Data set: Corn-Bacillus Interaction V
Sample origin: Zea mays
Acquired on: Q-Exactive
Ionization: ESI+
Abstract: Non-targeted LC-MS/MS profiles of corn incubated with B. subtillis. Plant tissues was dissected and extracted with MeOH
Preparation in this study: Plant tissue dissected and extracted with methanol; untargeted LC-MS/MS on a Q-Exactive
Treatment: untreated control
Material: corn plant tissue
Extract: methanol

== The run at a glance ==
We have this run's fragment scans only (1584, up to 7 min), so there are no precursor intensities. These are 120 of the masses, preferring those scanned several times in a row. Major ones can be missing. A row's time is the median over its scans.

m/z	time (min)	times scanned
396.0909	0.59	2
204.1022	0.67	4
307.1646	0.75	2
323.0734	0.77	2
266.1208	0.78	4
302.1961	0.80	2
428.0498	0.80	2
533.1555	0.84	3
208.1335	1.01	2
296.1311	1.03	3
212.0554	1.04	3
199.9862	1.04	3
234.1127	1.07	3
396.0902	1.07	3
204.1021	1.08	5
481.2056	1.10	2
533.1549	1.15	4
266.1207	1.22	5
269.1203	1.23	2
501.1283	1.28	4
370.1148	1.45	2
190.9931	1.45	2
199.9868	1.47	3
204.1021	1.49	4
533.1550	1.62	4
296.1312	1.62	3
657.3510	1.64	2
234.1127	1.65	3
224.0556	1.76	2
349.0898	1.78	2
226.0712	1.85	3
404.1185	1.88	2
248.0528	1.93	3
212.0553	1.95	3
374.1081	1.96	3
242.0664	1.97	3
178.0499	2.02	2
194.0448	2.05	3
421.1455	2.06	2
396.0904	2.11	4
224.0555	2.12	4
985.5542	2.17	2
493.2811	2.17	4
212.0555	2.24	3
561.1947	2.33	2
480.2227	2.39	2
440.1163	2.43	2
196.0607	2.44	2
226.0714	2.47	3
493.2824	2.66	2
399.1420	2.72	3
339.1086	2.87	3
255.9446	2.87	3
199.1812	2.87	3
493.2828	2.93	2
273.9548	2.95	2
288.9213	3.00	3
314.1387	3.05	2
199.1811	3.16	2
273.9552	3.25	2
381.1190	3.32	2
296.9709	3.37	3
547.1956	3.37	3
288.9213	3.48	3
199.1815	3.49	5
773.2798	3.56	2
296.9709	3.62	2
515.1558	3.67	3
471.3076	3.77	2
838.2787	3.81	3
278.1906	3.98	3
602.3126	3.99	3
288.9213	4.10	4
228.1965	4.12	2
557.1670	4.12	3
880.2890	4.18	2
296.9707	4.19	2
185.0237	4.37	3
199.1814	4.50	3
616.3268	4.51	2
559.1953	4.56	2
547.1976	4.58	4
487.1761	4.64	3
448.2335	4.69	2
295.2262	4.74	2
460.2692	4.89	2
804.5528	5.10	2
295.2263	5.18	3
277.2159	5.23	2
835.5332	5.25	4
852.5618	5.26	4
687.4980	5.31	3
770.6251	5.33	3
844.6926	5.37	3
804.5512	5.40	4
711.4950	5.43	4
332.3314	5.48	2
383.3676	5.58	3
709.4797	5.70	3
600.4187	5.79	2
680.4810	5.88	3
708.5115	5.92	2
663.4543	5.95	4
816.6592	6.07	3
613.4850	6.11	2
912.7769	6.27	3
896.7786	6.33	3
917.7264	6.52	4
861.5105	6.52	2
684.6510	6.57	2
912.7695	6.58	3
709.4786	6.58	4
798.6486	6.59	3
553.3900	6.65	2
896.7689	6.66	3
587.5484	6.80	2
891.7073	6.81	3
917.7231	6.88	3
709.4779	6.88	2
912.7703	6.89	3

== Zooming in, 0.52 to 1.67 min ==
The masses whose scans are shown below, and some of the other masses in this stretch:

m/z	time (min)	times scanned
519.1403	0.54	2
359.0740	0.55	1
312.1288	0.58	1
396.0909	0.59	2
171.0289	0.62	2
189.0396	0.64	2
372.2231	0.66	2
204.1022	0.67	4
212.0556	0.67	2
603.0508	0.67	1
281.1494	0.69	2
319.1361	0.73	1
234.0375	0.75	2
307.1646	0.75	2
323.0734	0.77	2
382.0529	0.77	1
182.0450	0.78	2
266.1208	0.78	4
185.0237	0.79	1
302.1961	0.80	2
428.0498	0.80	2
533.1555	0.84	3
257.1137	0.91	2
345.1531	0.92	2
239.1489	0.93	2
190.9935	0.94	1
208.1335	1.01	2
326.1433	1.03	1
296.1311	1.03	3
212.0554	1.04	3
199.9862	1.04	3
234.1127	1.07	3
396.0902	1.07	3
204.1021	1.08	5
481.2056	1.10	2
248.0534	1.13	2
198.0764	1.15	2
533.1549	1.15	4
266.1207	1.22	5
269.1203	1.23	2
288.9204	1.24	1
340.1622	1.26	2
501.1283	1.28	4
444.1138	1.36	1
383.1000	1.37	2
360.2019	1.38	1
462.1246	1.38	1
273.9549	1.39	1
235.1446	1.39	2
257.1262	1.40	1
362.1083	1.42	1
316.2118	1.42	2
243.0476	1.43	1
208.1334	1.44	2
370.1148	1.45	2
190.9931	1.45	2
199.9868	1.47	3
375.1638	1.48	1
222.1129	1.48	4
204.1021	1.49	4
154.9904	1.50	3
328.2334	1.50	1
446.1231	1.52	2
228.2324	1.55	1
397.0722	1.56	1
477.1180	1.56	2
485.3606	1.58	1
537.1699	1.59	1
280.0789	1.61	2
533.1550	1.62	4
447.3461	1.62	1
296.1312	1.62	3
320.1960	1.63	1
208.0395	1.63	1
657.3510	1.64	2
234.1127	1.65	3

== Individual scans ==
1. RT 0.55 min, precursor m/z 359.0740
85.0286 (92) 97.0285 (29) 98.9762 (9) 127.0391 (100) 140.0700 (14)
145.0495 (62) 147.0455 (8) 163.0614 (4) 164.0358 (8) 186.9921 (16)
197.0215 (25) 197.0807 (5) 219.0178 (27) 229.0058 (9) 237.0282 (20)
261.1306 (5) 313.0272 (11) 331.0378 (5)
Neutral losses: C6H10O5 to 197.0215. Fragments: 145.0495 C6H9O4+, 127.0391 C6H7O3+, 97.0285 C5H5O2+, 85.0286 C4H5O2+. Ion formula probably C12H20ClO10+.

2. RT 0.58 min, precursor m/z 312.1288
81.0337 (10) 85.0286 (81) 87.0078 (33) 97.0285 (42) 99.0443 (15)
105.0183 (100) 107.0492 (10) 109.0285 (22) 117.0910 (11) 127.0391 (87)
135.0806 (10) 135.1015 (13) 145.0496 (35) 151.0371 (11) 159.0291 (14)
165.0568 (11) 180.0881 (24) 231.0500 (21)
Fragment formulas: 127.0391 C6H7O3+, 105.0183 C3H5O4+, 85.0286 C4H5O2+. Ion C11H22NO9+, likely [M+NH4]+ of C11H18O9; structure open.
Possible structures for C11H18O9 [M+NH4]+ (probability): CCOC1OC(COC(=O)CC(=O)O)C(O)C(O)C1O (in silico), p=0.19 | none of these, p=0.81

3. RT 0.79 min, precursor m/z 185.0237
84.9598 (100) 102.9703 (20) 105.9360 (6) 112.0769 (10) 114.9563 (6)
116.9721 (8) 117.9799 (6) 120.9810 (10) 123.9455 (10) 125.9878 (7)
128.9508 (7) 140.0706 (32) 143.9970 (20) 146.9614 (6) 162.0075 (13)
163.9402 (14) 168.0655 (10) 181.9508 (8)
Unknown.

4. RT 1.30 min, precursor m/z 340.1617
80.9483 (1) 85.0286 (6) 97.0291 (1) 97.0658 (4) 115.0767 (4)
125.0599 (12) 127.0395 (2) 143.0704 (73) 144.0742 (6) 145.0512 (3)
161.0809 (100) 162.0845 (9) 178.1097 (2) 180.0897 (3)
Assigned product ions: 161.0809 C7H13O4+, 143.0704 C7H11O3+, 127.0395 C6H7O3+, 125.0599 C7H9O2+. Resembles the [M+H]+ spectrum of Glycan Chitobiose (NC1C(OC2C(CO)OC(O)C(N)C2O)OC(CO)C(O)C1O, m/z 341.1555); the precursor differs by +CH -N. (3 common, 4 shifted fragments) Likely C13H25NO9, observed as [M+H]+. Treat the relationship as a lead only.

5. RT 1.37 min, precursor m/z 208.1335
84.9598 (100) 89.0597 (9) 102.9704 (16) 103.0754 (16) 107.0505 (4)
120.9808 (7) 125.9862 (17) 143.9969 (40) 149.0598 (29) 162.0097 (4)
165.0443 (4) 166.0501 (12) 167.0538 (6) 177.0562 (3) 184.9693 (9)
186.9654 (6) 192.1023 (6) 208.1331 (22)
Neutral losses: C3H9N to 149.0598. Ion formula probably C12H18NO2+. Some main peaks are unassigned, so the spectrum may be mixed.

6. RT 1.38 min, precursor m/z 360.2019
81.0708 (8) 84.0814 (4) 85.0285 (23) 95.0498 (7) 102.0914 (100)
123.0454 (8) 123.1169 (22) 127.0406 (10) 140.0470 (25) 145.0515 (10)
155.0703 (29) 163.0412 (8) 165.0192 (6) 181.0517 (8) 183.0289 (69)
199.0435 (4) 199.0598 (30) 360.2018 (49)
Ion formula probably C17H30NO7+. A better scan would help confirm this.

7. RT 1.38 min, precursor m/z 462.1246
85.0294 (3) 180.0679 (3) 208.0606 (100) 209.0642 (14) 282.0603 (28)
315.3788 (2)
Neutral losses: C6H12O6 to 282.0603. Assigned product ions: 282.0603 C12H12NO7+, 208.0606 C10H10NO4+. Ion formula probably C18H24NO13+.

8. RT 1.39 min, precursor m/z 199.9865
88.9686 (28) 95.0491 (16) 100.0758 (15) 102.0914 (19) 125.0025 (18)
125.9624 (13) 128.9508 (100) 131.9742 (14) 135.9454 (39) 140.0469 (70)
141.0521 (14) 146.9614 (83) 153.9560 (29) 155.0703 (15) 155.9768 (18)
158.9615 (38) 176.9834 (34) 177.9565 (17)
Likely inorganic or metal-containing ion.

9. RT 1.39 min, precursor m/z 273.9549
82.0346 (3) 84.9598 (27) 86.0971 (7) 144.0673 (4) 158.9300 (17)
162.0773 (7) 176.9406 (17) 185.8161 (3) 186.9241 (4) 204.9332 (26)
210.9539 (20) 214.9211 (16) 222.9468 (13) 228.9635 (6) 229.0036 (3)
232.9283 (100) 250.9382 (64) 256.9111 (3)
Likely inorganic or metal-containing ion.

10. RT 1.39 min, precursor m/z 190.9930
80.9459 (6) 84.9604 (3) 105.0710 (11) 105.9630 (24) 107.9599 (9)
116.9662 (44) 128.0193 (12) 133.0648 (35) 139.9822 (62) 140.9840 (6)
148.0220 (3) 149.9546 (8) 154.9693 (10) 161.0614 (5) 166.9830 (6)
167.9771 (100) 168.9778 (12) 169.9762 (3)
Likely inorganic or metal-containing ion.

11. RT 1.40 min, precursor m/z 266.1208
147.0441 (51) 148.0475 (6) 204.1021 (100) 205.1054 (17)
Peaks explained: 204.1021 C12H14NO2+, 147.0441 C9H7O2+. Ion C14H20NO2S+, likely [M]+ of C14H20NO2S; structure open.
Possible structures for C14H20NO2S [M]+ (probability): C[S+](C)CCCNC(=O)C=Cc1ccc(O)cc1 (in silico), p=0.24 | none of these, p=0.76

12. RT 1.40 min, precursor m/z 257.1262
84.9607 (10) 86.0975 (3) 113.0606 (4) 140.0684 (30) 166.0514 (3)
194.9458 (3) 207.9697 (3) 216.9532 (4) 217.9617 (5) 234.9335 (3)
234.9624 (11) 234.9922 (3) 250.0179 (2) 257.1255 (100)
Ion formula C13H18N2NaO2+; adduct and structure open. Another ion of the same compound would help confirm this.

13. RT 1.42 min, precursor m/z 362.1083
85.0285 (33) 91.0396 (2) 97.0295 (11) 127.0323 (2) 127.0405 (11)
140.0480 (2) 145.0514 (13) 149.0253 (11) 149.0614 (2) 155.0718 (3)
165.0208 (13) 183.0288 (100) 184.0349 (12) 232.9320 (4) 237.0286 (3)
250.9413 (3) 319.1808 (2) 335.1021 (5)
Fragments: 183.0288 C8H7O5+, 85.0285 C4H5O2+. Ion C14H20NO10+, likely [M+NH4]+ of C14H16O10; structure open.

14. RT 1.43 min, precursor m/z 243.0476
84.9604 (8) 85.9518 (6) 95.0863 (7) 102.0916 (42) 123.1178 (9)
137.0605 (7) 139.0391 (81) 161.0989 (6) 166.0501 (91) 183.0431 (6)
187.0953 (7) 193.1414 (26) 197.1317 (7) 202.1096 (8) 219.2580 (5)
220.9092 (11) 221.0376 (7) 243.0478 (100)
Ion formula probably C8H12NaO7+. Another ion of the same compound would help confirm this.

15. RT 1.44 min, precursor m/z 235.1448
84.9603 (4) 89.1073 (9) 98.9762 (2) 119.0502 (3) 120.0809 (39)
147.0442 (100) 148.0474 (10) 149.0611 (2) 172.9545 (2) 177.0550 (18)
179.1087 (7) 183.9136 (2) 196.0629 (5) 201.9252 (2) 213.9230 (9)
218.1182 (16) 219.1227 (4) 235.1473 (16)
Neutral losses: NH3 to 218.1182. Fragments: 218.1182 C13H16NO2+, 147.0442 C9H7O2+, 120.0809 C8H10N+, 89.1073 C4H13N2+. [M+H]+ of C13H18N2O2, probably Coumaroyl putrescin, NCCCCNC(=O)C=Cc1ccc(O)cc1. Class: Cinnamic acids and derivatives.
Possible structures for C13H18N2O2 [M+H]+ (probability): Coumaroyl putrescin, NCCCCNC(=O)C=Cc1ccc(O)cc1, p=0.86 | none of these, p=0.14

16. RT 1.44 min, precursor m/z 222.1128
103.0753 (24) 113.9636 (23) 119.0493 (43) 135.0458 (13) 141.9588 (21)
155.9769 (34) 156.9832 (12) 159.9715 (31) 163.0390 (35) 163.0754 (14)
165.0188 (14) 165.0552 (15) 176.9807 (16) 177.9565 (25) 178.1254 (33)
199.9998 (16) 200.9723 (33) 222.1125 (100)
Neutral losses: C3H9N to 163.0390. Fragment formulas: 165.0552 C9H9O3+, 163.0754 C10H11O2+, 163.0390 C9H7O3+, 119.0493 C8H7O+, 103.0753 C5H11O2+. Ion formula C12H16NO3+; adduct and structure open.

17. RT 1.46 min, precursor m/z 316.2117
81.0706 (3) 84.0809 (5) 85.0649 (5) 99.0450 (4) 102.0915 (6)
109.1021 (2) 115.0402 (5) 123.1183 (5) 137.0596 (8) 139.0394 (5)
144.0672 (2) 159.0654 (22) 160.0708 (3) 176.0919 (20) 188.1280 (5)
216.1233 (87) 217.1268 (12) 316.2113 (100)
Peaks explained: 216.1233 C10H18NO4+, 159.0654 C7H11O4+. Tentatively COC(=O)CCC(=O)OCCN1C(C)(C)CC(O)CC1(C)C (C16H29NO5, [M+H]+).
Possible structures for C16H29NO5 [M+H]+ (probability): COC(=O)CCC(=O)OCCN1C(C)(C)CC(O)CC1(C)C, p=0.64 | C=C(CC(=O)OC)OOCCN1C(C)(C)CC(O)CC1(C)C, p=0.06 | COC(=O)CCC(=O)OCCN1C(C)(C)CCC(O)C1(C)C, p=0.03 | none of these, p=0.27

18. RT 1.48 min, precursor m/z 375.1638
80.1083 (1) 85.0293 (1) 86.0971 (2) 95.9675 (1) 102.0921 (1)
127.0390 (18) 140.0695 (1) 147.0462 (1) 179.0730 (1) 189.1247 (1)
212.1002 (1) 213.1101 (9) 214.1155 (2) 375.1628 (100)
Neutral losses: C6H10O5 to 213.1101. Fragments with one fitting formula: 127.0390 C6H7O3+, 86.0971 C5H12N+.

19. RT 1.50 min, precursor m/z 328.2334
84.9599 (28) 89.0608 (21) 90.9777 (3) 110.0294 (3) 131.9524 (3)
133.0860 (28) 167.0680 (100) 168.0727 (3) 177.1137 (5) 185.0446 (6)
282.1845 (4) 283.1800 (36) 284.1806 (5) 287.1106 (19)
Ion formula probably C14H34NO7+. A better scan would help confirm this. Some main peaks are unassigned, so the spectrum may be mixed.

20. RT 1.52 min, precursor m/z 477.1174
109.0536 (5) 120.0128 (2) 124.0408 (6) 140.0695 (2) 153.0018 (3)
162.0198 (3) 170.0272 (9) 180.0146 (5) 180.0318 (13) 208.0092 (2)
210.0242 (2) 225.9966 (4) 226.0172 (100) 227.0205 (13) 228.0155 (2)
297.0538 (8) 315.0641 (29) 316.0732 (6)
Neutral losses: C6H10O5 to 315.0641. Assigned product ions: 315.0641 C12H15N2O6S+, 226.0172 C9H8NO4S+. Ion C18H25N2O11S+, likely [M+H]+ of C18H24N2O11S; structure open.

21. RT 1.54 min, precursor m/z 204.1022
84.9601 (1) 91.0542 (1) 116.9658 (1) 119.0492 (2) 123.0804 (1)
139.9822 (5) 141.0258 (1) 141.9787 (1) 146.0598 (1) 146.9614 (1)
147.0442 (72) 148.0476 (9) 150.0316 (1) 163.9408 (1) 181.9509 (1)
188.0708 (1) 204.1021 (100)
Ion formula probably C12H14NO2+.

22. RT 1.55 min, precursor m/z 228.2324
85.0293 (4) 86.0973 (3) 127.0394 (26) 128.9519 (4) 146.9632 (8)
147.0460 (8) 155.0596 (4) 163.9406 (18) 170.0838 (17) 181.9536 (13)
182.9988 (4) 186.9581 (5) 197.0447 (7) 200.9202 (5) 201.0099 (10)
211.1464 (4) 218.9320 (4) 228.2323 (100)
Ion formula probably C14H30NO+. A better scan would help confirm this.

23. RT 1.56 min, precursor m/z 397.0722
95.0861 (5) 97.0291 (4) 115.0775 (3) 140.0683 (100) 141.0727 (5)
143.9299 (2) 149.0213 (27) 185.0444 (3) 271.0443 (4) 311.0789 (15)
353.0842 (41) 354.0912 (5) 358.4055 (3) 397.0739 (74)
Peaks explained: 353.0842 C14H18NaO9+, 149.0213 C6H6NaO3+, 95.0861 C7H11+. Ion C15H18NaO11+, likely [M+Na]+ of C15H18O11; structure open.

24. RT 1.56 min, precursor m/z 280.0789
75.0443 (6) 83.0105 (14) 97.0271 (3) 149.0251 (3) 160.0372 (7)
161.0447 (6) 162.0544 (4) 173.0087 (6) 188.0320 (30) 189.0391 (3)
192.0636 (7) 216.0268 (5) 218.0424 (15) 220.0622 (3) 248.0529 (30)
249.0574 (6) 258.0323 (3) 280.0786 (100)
Neutral losses: CH4O to 248.0529. Ion formula probably C11H15NNaO6+. A better scan would help confirm this.

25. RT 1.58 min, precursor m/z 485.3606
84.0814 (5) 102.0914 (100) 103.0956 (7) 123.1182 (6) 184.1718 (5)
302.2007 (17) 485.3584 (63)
Peaks explained: 102.0914 C5H12NO+, 84.0814 C5H10N+. [M+H]+ of C26H48N2O6, probably CC1(C)CC(OC(=O)CCC(=O)OC2CC(C)(C)N(CCO)C(C)(C)C2)CC(C)(C)N1CCO. Class: Piperidines.
Possible structures for C26H48N2O6 [M+H]+ (probability): CC1(C)CC(OC(=O)CCC(=O)OC2CC(C)(C)N(CCO)C(C)(C)C2)CC(C)(C)N1CCO, p=0.72 | CCON1C(C)(C)CC(OC(=O)CCC(=O)OC2CC(C)(C)N(OCC)C(C)(C)C2)CC1(C)C, p=0.04 | none of these, p=0.24

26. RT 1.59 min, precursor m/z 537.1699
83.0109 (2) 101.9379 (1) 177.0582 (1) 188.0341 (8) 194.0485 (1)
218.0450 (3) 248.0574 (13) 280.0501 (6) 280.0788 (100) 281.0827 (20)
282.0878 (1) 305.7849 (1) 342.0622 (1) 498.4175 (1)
Peaks explained: 280.0788 C11H15NNaO6+, 188.0341 C10H6NO3+. Ion formula probably C22H30N2NaO12+.

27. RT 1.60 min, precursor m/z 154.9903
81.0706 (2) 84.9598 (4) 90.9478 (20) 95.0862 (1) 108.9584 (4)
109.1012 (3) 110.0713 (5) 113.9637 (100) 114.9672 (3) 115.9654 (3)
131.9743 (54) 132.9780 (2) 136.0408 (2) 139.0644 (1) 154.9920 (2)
Likely inorganic or metal-containing ion.

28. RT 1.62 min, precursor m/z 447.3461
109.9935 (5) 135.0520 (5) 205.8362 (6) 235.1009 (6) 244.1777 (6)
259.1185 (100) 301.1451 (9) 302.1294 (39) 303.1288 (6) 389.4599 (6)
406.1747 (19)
Ion formula probably C28H47O4+. A better scan would help confirm this. Some main peaks are unassigned, so the spectrum may be mixed.

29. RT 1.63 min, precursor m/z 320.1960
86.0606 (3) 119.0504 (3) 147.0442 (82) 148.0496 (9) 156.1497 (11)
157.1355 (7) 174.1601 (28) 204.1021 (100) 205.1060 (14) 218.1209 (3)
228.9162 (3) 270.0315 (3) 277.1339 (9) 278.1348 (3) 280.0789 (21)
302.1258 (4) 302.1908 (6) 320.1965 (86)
Fragments with one fitting formula: 174.1601 C8H20N3O+, 156.1497 C8H18N3+. Formula candidates: C17H26N3O3+, score 0.45.

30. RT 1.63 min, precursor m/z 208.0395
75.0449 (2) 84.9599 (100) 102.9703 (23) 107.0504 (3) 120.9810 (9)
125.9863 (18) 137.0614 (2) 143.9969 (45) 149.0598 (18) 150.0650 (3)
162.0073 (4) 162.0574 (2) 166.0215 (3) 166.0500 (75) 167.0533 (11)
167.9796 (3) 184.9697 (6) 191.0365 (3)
Reads as calcium adduct ion (CaC7H10N3O2+). A better scan would help confirm this.

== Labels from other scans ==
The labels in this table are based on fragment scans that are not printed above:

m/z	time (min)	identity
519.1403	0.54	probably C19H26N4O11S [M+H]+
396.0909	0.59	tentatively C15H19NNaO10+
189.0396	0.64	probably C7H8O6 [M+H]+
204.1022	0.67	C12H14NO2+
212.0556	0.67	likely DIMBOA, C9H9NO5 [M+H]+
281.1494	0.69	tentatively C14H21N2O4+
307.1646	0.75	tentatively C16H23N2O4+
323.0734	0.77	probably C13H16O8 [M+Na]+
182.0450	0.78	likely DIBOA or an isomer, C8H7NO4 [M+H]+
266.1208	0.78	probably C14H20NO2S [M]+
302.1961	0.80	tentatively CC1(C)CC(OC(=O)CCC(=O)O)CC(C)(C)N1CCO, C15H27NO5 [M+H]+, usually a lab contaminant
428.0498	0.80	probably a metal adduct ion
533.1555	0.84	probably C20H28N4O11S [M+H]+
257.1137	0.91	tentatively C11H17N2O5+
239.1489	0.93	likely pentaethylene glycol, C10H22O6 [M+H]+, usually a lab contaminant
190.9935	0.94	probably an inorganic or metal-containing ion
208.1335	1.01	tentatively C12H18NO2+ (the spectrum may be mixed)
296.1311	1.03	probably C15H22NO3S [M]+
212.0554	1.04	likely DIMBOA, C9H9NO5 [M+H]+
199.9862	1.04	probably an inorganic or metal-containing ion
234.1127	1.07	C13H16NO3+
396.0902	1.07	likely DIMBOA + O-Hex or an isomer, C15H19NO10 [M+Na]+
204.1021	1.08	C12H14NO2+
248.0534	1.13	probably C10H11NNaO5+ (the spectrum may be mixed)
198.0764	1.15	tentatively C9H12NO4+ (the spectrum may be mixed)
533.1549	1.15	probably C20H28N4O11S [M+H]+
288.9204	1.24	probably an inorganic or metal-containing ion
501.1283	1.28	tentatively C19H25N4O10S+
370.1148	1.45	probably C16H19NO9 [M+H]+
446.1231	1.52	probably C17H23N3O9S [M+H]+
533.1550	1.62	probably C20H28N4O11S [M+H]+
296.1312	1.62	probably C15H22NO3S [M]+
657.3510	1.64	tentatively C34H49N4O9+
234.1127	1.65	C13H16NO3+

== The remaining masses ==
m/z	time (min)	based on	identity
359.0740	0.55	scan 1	tentatively C12H20ClO10+
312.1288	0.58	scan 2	probably C11H18O9 [M+NH4]+
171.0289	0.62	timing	probably [M+H-H2O]+ of the molecule that gives 189.0396 (C7H8O6)
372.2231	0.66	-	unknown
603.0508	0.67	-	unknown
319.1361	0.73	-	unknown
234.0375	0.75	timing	probably [M+Na]+ of the molecule that gives 212.0556 (likely DIMBOA)
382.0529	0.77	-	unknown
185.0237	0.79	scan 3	unknown
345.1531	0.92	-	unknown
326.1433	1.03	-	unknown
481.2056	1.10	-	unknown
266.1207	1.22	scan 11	probably C14H20NO2S [M]+
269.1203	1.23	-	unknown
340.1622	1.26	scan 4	probably C13H25NO9 [M+H]+
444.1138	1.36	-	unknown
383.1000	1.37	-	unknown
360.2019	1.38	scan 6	tentatively C17H30NO7+
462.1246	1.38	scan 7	tentatively C18H24NO13+
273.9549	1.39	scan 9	probably an inorganic or metal-containing ion
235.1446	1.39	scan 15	likely Coumaroyl putrescin, C13H18N2O2 [M+H]+
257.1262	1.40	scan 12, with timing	probably [M+Na]+ of the molecule that gives 235.1446 (likely Coumaroyl putrescin)
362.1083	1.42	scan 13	probably C14H16O10 [M+NH4]+
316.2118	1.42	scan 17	tentatively COC(=O)CCC(=O)OCCN1C(C)(C)CC(O)CC1(C)C, C16H29NO5 [M+H]+, usually a lab contaminant
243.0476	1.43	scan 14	tentatively C8H12NaO7+
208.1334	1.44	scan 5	tentatively C12H18NO2+ (the spectrum may be mixed)
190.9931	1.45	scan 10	probably an inorganic or metal-containing ion
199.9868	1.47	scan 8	probably an inorganic or metal-containing ion
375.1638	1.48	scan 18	unknown
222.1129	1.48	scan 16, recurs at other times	probably C12H16NO3+ (perhaps background, or a peak's tail)
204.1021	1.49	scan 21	tentatively C12H14NO2+
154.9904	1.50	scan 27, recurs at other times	probably an inorganic or metal-containing ion (perhaps background, or a peak's tail)
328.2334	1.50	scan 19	tentatively C14H34NO7+ (the spectrum may be mixed)
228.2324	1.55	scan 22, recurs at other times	tentatively C14H30NO+ (perhaps background, or a peak's tail)
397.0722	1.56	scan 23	probably C15H18O11 [M+Na]+
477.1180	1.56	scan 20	probably C18H24N2O11S [M+H]+
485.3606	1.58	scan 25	likely CC1(C)CC(OC(=O)CCC(=O)OC2CC(C)(C)N(CCO)C(C)(C)C2)CC(C)(C)N1CCO, C26H48N2O6 [M+H]+, usually a lab contaminant
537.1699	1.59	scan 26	tentatively C22H30N2NaO12+
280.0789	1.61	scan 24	tentatively C11H15NNaO6+
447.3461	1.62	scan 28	tentatively C28H47O4+ (the spectrum may be mixed)
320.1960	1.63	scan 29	unknown
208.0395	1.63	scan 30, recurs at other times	probably a calcium adduct ion (perhaps background, or a peak's tail)

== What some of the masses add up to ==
- At 0.64 min, 2 masses probably come from one molecule, C7H8O6: 189.0396 [M+H]+ and 171.0289 [M+H-H2O]+.
- At 0.67 min, 2 masses probably come from one molecule, likely DIMBOA (C9H9NO5): 212.0556 [M+H]+ and 234.0375 [M+Na]+.
- At 1.39 min, 2 masses probably come from one molecule, likely Coumaroyl putrescin (C13H18N2O2): 235.1446 [M+H]+ and 257.1262 [M+Na]+.